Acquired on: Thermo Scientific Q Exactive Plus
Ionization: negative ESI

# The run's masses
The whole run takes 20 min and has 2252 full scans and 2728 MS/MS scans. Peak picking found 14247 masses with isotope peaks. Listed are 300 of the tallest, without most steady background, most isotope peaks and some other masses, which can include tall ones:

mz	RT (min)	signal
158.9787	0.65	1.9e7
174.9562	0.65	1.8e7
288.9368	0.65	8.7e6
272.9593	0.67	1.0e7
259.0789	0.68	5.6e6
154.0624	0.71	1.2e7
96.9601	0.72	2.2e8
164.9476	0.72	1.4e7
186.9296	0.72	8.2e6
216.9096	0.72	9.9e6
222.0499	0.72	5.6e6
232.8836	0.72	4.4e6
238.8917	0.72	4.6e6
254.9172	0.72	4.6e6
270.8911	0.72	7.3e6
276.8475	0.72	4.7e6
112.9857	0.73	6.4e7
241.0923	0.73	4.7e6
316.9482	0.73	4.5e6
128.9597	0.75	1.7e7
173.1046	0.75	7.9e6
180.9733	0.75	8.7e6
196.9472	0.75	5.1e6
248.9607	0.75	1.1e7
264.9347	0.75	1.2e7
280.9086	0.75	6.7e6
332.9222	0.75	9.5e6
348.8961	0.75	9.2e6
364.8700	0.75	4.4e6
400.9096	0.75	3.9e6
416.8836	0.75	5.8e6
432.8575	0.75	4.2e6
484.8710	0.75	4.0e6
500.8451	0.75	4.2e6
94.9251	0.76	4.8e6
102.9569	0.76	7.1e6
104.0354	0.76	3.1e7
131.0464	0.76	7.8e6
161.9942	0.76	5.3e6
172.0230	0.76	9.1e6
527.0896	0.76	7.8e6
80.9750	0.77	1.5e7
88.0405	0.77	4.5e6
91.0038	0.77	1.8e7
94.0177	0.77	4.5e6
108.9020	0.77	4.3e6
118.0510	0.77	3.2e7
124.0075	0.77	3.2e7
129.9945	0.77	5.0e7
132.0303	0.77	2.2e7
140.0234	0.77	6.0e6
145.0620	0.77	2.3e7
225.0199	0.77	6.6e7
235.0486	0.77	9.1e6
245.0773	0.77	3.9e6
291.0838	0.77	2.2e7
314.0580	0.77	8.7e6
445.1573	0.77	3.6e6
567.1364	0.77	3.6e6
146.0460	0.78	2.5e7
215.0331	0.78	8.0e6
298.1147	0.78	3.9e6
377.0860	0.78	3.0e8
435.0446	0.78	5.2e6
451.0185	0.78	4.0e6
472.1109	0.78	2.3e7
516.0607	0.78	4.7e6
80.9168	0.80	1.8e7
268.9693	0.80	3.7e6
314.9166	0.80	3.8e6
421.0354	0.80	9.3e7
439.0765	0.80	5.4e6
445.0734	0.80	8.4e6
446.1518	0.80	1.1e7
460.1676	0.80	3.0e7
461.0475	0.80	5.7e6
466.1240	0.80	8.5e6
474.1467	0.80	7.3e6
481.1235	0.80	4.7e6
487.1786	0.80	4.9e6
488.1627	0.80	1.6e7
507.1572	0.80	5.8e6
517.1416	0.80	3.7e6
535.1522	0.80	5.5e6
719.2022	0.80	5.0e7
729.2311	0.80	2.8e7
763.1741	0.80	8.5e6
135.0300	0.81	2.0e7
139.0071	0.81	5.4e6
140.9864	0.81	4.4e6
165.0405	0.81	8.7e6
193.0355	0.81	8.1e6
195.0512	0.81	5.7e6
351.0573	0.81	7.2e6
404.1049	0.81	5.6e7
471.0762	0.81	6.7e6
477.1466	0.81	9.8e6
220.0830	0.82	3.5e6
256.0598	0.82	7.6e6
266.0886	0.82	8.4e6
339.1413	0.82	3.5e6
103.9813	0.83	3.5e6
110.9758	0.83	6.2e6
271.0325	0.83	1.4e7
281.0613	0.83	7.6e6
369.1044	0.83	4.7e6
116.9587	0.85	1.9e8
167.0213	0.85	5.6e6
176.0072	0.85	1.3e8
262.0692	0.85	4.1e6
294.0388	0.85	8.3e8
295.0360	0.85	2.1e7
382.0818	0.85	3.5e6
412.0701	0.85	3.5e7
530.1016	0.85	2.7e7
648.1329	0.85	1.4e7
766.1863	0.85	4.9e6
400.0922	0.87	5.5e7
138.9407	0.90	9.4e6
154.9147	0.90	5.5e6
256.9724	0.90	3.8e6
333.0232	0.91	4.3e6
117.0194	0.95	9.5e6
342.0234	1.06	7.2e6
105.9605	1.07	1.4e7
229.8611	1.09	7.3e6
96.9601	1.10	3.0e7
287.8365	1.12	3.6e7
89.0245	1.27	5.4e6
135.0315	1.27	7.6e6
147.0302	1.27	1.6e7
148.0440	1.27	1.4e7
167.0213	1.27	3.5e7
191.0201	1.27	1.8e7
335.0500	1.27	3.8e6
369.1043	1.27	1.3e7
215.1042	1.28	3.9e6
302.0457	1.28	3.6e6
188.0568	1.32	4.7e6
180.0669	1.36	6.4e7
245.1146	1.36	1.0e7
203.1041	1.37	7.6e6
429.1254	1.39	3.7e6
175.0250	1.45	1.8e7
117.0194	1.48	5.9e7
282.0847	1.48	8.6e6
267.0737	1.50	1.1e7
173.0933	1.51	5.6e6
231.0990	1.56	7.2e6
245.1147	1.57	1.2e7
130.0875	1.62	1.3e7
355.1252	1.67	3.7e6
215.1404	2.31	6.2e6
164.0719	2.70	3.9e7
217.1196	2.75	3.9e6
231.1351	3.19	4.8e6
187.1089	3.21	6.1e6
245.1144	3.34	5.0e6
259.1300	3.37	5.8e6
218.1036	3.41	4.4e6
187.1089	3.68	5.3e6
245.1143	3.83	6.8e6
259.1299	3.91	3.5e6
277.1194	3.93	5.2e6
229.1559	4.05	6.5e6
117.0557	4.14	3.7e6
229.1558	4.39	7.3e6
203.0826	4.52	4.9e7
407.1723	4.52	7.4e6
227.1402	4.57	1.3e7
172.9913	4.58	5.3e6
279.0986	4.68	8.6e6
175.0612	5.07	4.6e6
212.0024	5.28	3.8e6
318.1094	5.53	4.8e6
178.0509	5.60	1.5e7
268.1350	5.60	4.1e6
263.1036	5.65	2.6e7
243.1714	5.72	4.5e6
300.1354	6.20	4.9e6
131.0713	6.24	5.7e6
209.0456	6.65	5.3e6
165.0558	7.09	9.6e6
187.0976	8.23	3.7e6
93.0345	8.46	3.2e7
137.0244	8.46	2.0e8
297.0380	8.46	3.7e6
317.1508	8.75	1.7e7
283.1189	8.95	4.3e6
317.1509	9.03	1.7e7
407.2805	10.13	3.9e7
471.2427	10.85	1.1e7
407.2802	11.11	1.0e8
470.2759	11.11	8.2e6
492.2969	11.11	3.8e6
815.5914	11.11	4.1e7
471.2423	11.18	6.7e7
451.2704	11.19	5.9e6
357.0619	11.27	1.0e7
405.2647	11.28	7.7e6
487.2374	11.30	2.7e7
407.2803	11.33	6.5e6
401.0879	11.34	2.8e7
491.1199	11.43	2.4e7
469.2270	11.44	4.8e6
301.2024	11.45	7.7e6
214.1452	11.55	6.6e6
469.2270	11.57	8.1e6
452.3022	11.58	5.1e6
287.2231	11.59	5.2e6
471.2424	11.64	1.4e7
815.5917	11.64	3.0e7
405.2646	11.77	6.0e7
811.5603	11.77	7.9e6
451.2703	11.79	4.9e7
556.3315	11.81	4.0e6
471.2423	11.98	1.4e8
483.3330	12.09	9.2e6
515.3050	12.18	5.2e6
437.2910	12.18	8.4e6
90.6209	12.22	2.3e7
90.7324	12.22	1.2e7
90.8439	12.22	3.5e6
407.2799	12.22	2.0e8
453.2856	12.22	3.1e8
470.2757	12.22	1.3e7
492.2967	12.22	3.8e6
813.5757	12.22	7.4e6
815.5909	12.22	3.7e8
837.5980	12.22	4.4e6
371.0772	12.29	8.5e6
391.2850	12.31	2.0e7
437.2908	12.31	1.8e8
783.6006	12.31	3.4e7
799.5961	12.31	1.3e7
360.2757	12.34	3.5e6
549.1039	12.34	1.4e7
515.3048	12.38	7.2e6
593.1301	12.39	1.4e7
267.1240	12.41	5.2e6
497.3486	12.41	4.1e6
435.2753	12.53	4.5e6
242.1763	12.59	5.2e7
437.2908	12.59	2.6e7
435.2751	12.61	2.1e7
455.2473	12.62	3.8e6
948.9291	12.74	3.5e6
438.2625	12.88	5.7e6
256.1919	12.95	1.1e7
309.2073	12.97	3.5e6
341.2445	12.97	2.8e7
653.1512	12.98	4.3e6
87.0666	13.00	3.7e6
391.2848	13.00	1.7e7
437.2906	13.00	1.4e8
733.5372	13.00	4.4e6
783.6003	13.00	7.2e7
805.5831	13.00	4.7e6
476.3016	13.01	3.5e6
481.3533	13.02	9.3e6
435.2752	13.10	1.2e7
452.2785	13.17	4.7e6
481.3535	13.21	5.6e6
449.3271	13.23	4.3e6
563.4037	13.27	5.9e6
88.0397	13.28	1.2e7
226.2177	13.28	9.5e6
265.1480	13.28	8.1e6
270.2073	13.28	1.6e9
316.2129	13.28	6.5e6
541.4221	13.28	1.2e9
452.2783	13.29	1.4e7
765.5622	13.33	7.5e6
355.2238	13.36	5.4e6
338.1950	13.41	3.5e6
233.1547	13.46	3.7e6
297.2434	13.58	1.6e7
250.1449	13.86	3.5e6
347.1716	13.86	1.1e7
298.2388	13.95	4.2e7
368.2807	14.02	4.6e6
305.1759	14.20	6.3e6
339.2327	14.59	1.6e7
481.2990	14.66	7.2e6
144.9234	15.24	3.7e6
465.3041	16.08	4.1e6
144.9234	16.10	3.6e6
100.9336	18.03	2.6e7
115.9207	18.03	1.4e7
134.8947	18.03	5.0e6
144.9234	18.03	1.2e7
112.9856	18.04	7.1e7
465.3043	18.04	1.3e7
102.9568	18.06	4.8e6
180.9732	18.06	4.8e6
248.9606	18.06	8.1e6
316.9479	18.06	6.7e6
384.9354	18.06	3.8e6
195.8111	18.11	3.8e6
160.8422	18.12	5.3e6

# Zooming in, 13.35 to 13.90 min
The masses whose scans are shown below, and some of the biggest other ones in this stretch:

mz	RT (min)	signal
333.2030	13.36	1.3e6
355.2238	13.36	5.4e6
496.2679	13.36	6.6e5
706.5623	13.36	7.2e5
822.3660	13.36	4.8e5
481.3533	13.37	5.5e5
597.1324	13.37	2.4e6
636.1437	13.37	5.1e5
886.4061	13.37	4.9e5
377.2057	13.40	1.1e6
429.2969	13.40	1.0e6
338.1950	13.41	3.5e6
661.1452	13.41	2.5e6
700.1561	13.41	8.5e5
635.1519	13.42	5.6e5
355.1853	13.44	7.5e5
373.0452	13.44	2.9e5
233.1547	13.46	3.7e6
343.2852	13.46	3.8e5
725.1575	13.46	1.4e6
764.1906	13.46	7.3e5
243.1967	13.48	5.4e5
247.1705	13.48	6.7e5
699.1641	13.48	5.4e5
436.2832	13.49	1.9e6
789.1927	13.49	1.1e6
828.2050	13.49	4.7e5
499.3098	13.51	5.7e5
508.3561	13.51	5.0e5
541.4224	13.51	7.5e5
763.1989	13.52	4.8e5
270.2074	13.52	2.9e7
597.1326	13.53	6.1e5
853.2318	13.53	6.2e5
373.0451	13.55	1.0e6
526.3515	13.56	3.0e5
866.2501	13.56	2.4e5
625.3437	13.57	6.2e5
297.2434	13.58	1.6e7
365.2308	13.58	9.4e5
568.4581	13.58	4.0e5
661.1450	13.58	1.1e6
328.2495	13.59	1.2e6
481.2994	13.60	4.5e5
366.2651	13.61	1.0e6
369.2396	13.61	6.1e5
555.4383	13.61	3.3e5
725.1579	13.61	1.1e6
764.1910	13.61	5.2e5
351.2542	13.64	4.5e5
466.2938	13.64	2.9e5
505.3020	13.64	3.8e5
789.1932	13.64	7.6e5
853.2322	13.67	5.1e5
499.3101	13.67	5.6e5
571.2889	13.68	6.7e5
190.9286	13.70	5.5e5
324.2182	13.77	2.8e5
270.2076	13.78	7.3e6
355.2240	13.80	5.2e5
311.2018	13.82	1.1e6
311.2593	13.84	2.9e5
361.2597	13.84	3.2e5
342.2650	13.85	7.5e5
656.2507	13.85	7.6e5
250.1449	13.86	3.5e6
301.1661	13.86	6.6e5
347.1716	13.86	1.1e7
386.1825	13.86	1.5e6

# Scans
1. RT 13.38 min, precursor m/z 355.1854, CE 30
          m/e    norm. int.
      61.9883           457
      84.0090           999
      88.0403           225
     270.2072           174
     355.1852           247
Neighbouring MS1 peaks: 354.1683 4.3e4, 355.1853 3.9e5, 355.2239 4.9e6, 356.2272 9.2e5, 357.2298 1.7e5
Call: Not annotated. The spectrum may be mixed.

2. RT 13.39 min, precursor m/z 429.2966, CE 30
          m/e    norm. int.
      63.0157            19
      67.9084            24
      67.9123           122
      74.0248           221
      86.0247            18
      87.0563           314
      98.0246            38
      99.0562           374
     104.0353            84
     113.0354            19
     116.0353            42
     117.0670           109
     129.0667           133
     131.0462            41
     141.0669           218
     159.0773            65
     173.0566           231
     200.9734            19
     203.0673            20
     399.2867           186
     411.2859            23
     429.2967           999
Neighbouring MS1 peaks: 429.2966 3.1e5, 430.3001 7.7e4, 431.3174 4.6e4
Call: Ion C22H41N2O6-, likely [M-H]- of C22H42N2O6; structure open. Confidence 0.98. Likely class: Carboxylic acids and derivatives.
Chance of each structure for C22H42N2O6 [M-H]-:
- N-3-hydroxy-13-methyl-hexadecanoyl glycyl-serine, CC(C)CCCCCCCCCCCC(O)CC(=O)NCC(=O)NC(CO)C(=O)O, p=0.24
- CCCCCCCCCCCCCCC(O)CC(=O)NCC(=O)NC(CO)C(=O)O (in silico), p=0.08
- not listed, p=0.68

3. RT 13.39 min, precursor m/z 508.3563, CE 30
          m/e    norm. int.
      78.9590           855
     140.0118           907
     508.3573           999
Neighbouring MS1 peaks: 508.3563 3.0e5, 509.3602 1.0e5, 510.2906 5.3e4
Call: [M-H]- of C29H52NO4P; a weak lead is CC(C)CCCC(C)C1CCC2C3CC=C4CC(OP(=O)(O)OCCN)CCC4(C)C3CCC12C or something close to it. Confidence 0.67.
Chance of each structure for C29H52NO4P [M-H]-:
- CC(C)CCCC(C)C1CCC2C3CC=C4CC(OP(=O)(O)OCCN)CCC4(C)C3CCC12C, p=0.47
- not listed, p=0.53

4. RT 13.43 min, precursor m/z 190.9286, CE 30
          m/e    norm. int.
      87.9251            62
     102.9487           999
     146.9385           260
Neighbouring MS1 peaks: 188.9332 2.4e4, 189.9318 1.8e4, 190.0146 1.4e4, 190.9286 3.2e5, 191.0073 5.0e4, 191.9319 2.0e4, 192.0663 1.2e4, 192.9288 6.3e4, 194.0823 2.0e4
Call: Likely inorganic or metal-containing ion. Confidence 0.80.

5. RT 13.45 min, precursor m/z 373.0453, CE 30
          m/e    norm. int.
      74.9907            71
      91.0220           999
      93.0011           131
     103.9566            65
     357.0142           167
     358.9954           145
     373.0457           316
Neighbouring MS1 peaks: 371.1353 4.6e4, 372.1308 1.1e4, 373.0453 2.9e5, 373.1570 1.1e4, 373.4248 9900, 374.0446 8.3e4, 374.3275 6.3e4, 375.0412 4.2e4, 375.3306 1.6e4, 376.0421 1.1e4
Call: Tentative formulas, best first: C11H17O12S- 0.08.

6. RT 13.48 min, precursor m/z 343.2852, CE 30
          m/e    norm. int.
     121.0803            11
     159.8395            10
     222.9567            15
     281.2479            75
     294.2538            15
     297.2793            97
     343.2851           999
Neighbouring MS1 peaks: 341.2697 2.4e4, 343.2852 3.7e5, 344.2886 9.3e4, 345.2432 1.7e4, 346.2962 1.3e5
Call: Composition C20H39O4-; not identified further. Confidence 0.95. Likely class: Fatty Acyls.

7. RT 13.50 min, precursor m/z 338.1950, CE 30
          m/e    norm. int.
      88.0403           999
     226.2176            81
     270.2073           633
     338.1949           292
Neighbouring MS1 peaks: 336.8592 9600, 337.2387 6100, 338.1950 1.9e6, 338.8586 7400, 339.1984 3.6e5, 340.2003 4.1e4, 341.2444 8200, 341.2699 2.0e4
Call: Ion C16H29NNaO5-, likely [M-H+HCOONa]- of C15H29NO3; structure open. This ion alone may not settle the call. Confidence 0.79.

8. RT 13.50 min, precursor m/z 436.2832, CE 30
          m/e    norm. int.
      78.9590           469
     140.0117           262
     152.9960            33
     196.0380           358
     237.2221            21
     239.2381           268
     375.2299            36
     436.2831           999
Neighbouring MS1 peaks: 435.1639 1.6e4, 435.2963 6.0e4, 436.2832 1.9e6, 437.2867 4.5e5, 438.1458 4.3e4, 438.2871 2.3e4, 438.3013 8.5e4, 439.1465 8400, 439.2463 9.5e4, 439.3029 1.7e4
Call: Composition C21H43NO6P-; not identified further. Confidence 1.00. Likely class: Glycerophospholipids.

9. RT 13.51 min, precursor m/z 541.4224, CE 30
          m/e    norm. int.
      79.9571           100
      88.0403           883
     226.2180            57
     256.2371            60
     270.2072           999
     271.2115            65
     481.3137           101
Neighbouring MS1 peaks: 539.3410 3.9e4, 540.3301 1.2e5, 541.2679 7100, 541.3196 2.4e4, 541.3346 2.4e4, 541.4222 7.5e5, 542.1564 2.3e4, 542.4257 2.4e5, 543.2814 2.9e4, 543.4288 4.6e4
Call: Composition C30H57N2O6-; not identified further. Confidence 0.98. Likely class: Carboxylic acids and derivatives.

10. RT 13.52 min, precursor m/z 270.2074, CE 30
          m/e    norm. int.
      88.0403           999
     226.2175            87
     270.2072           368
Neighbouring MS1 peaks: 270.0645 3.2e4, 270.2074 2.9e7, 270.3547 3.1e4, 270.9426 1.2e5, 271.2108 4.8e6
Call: Composition C15H28NO3-; not identified further. Confidence 1.00. Likely class: Carboxylic acids and derivatives. May be an in-source fragment.

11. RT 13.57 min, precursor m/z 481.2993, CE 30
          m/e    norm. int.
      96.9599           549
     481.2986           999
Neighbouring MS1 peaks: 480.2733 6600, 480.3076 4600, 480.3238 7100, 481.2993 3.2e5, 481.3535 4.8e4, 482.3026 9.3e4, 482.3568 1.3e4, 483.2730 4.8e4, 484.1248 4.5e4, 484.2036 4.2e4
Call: Ion C27H45O5S-, likely [M-H]- of C27H46O5S; structure open. Confidence 0.93. Likely class: Steroids and steroid derivatives.
Chance of each structure for C27H46O5S [M-H]-:
- larsucosterol, CC(CCCC(C)(C)O)C1CCC2C3CC=C4CC(OS(=O)(=O)O)CCC4(C)C3CCC12C, p=0.44
- hydroxycholesterol 24-sulfate, CC(C)C(CCC(C)C1CCC2C3CC=C4CC(O)CCC4(C)C3CCC12C)OS(=O)(=O)O, p=0.07
- hydroxycholesterol 3-sulfate, CC(C)C(O)CCC(C)C1CCC2C3CC=C4CC(OS(=O)(=O)O)CCC4(C)C3CCC12C, p=0.07
- CC(C)CCCC(C)C1CCC2C3CC4OC45CC(OS(=O)(=O)O)CCC5(C)C3CCC12C, p=0.03
- 26-hydroxycholesterol 3-sulfate, CC(CO)CCCC(C)C1CCC2C3CC=C4CC(OS(=O)(=O)O)CCC4(C)C3CCC12C, p=0.03
- not listed, p=0.36

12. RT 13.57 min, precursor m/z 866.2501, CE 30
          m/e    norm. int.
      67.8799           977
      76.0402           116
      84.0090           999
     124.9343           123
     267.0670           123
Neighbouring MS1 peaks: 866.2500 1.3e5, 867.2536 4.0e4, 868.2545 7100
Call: Unknown.

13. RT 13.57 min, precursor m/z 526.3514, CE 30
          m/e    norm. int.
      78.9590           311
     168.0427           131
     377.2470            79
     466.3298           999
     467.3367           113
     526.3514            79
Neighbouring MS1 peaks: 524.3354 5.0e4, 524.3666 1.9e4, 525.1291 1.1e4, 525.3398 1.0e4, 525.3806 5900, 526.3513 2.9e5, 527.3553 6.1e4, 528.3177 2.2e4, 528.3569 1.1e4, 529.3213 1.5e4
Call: Ion C25H53NO8P-, likely [M+HCOO]- of C24H52NO6P; structure open. Confidence 0.98. Likely class: Glycerophospholipids.

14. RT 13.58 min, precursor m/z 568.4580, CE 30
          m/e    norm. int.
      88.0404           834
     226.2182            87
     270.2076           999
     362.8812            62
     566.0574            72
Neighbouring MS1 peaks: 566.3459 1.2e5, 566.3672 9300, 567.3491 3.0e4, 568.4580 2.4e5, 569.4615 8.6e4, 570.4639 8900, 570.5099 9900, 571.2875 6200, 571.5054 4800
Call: Tentative formulas, best first: C33H62NO6- 0.83.

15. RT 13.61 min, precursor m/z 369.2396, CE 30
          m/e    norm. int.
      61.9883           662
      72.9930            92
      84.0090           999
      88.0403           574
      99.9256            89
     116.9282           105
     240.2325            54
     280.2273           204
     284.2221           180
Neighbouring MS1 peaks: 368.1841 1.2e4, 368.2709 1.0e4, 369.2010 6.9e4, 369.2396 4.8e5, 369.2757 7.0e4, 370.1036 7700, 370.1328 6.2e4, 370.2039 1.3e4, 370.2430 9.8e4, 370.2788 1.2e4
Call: Tentative composition C19H33N2O5-. Confidence 0.60.

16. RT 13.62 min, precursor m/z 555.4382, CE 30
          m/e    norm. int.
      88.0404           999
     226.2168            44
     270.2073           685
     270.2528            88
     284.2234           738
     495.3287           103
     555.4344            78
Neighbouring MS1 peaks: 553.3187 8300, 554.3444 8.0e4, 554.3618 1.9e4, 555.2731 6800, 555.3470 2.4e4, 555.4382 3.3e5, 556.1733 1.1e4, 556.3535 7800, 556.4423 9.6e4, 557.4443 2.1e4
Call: Level 4: C31H59N2O6-.

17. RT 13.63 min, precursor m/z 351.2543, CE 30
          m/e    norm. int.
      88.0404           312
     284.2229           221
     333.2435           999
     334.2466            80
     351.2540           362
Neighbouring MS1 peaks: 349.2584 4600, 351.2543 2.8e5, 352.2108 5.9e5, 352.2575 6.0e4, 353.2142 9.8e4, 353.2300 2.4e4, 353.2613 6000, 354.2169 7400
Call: Neutral losses: H2O to 333.2435.

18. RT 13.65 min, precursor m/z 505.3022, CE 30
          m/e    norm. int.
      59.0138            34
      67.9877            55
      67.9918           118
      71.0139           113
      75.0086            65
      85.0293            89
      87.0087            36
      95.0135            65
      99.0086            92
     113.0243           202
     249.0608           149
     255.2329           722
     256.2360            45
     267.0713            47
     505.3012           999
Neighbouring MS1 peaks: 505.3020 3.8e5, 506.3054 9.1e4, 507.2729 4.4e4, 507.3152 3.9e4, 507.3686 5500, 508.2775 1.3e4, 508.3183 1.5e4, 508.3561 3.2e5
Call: Composition C25H45O10-; not identified further. Confidence 0.99. Likely class: Fatty Acyls.

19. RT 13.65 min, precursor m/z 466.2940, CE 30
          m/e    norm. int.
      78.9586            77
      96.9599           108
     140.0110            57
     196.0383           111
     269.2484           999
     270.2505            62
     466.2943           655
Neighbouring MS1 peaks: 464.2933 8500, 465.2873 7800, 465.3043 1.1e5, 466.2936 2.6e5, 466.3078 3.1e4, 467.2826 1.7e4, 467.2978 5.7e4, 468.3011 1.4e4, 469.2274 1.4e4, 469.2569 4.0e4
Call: lysophosphatidylethanolamine; LPE 17:0; C22H46NO7P; [M-H]-.

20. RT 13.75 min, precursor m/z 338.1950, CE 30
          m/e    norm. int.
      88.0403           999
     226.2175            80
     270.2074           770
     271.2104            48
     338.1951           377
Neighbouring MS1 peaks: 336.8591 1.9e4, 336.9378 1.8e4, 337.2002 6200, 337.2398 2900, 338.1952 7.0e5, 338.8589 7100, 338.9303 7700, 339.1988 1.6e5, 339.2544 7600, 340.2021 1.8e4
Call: [M-H+HCOONa]- of C15H29NO3; a weak lead is N-Dodecanoyl-N-methylglycine, CCCCCCCCCCCC(=O)N(C)CC(=O)O or something close to it. Confidence 0.68. Likely class: Carboxylic acids and derivatives. This ion alone may not settle the call.

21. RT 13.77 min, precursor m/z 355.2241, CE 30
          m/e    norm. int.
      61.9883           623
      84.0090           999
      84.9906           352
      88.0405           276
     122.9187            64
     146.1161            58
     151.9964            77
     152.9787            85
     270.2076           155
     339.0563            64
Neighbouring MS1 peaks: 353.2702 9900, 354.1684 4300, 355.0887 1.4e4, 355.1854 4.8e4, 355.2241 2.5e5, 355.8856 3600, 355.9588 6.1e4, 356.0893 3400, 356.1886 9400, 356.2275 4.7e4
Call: No annotation.

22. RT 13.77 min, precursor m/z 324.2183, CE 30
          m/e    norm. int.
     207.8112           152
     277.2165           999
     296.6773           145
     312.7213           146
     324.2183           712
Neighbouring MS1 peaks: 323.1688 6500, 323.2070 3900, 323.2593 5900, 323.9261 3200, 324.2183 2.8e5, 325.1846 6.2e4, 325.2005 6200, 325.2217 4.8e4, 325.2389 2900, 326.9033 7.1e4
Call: Ion C18H30NO4-, likely [M-H]- of C18H31NO4; structure open.

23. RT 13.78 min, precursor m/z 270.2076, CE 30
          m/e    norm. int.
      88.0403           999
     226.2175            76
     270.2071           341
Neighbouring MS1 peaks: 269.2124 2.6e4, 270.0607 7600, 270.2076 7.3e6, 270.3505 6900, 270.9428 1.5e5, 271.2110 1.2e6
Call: Likely N-Dodecanoyl-N-methylglycine, CCCCCCCCCCCC(=O)N(C)CC(=O)O or a close isomer (C15H29NO3, [M-H]-). Confidence 0.84. Likely class: Carboxylic acids and derivatives.
Chance of each structure for C15H29NO3 [M-H]-:
- N-Dodecanoyl-N-methylglycine, CCCCCCCCCCCC(=O)N(C)CC(=O)O, p=0.40
- 2-(dodecanoylamino)propanoic acid, CCCCCCCCCCCC(=O)NC(C)C(=O)O, p=0.06
- not listed, p=0.54

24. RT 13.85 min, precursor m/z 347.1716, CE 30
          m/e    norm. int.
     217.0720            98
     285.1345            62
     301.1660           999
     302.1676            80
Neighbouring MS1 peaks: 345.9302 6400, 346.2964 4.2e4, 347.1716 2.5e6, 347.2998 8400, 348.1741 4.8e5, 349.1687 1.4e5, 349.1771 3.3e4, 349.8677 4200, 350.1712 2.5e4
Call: Level 4: C16H27O8-.

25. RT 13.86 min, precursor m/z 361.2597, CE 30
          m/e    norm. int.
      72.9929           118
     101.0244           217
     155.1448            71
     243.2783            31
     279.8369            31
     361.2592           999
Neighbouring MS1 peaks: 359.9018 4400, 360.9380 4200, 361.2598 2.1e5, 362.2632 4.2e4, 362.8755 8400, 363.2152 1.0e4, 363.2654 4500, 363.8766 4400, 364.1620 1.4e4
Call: Ion C19H37O6-, likely [M-H]- of C19H38O6; structure open. Confidence 0.72.
Chance of each structure for C19H38O6 [M-H]-:
- 2-(hydroxymethyl)-6-tridecoxyoxane-3,4,5-triol, CCCCCCCCCCCCCOC1OC(CO)C(O)C(O)C1O, p=0.48
- 6-(hydroxymethyl)-3-tridecoxyoxane-2,4,5-triol, CCCCCCCCCCCCCOC1C(O)OC(CO)C(O)C1O, p=0.04
- 5-dodecoxy-6-(hydroxymethyl)-2-methoxyoxane-3,4-diol, CCCCCCCCCCCCOC1C(CO)OC(OC)C(O)C1O, p=0.04
- 2-(hydroxymethyl)-6-(11-methyldodecoxy)oxane-3,4,5-triol, CC(C)CCCCCCCCCCOC1OC(CO)C(O)C(O)C1O, p=0.04
- not listed, p=0.40

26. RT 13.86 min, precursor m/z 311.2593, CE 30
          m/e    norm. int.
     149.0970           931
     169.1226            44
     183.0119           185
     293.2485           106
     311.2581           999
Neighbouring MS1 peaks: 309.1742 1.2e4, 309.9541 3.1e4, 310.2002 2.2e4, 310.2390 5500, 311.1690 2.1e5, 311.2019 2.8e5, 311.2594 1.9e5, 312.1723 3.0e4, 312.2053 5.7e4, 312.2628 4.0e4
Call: Composition C19H35O3-; not identified further. Confidence 0.91.

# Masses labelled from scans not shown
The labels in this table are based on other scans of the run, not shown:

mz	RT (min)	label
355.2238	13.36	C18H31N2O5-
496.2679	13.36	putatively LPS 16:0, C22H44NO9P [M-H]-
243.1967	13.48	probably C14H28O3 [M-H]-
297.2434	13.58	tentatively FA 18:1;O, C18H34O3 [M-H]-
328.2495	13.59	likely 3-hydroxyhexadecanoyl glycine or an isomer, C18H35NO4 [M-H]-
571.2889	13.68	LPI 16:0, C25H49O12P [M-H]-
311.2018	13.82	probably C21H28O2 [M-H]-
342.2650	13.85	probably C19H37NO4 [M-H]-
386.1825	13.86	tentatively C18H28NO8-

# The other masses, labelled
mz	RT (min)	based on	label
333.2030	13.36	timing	probably [M+NO3]- of the molecule that gives 338.1950 (tentatively N-Dodecanoyl-N-methylglycine or an isomer), usually a lab contaminant
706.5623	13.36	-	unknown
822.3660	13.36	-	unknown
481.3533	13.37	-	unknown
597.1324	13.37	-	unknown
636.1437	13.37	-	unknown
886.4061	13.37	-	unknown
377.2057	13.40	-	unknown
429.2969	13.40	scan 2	probably C22H42N2O6 [M-H]-
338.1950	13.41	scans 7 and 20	tentatively N-Dodecanoyl-N-methylglycine or an isomer, C15H29NO3 [M-H+HCOONa]-, usually a lab contaminant
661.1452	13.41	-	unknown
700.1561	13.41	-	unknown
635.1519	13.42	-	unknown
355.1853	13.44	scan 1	unknown
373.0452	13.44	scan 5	unknown
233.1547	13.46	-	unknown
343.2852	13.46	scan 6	C20H39O4-
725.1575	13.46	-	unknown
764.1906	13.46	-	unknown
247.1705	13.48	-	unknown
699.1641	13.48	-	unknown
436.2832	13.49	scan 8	C21H43NO6P-
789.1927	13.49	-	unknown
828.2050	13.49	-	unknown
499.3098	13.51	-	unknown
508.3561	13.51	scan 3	tentatively CC(C)CCCC(C)C1CCC2C3CC=C4CC(OP(=O)(O)OCCN)CCC4(C)C3CCC12C or an isomer, C29H52NO4P [M-H]-
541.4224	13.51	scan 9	C30H57N2O6-
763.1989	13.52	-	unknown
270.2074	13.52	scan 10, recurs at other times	C15H28NO3- (perhaps background, or a peak's tail)
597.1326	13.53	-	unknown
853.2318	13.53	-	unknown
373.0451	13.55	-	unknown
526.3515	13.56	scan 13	probably C24H52NO6P [M+HCOO]-
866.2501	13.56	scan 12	unknown
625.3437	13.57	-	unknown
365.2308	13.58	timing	probably [M-H+HCOONa]- of the molecule that gives 297.2434 (tentatively FA 18:1;O)
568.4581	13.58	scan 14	unknown
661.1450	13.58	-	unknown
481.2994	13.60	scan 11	probably C27H46O5S [M-H]-
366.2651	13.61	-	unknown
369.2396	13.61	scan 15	tentatively C19H33N2O5-
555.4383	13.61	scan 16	C31H59N2O6-
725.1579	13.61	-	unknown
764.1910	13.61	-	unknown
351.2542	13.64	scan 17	unknown
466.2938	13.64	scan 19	LPE 17:0, C22H46NO7P [M-H]-
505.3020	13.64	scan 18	C25H45O10-
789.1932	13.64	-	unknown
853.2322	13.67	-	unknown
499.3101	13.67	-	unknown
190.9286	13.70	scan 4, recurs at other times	probably an inorganic or metal-containing ion (perhaps background, or a peak's tail)
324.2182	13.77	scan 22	probably C18H31NO4 [M-H]-
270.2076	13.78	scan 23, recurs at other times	likely N-Dodecanoyl-N-methylglycine or an isomer, C15H29NO3 [M-H]-, usually a lab contaminant (perhaps background, or a peak's tail)
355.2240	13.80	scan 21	unknown
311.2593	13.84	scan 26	C19H35O3-
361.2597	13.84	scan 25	probably C19H38O6 [M-H]-
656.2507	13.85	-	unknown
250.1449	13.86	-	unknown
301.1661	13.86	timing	probably an in-source fragment of the molecule that gives 347.1716 (C16H27O8-)
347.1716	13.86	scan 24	C16H27O8-

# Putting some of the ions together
- At 13.41 min, 2 masses probably come from one molecule, tentatively N-Dodecanoyl-N-methylglycine or an isomer (C15H29NO3), usually a lab contaminant: 338.1950 [M-H+HCOONa]- and 333.2030 [M+NO3]-.
- At 13.58 min, 2 masses probably come from one molecule, tentatively FA 18:1;O (C18H34O3): 297.2434 [M-H]- and 365.2308 [M-H+HCOONa]-.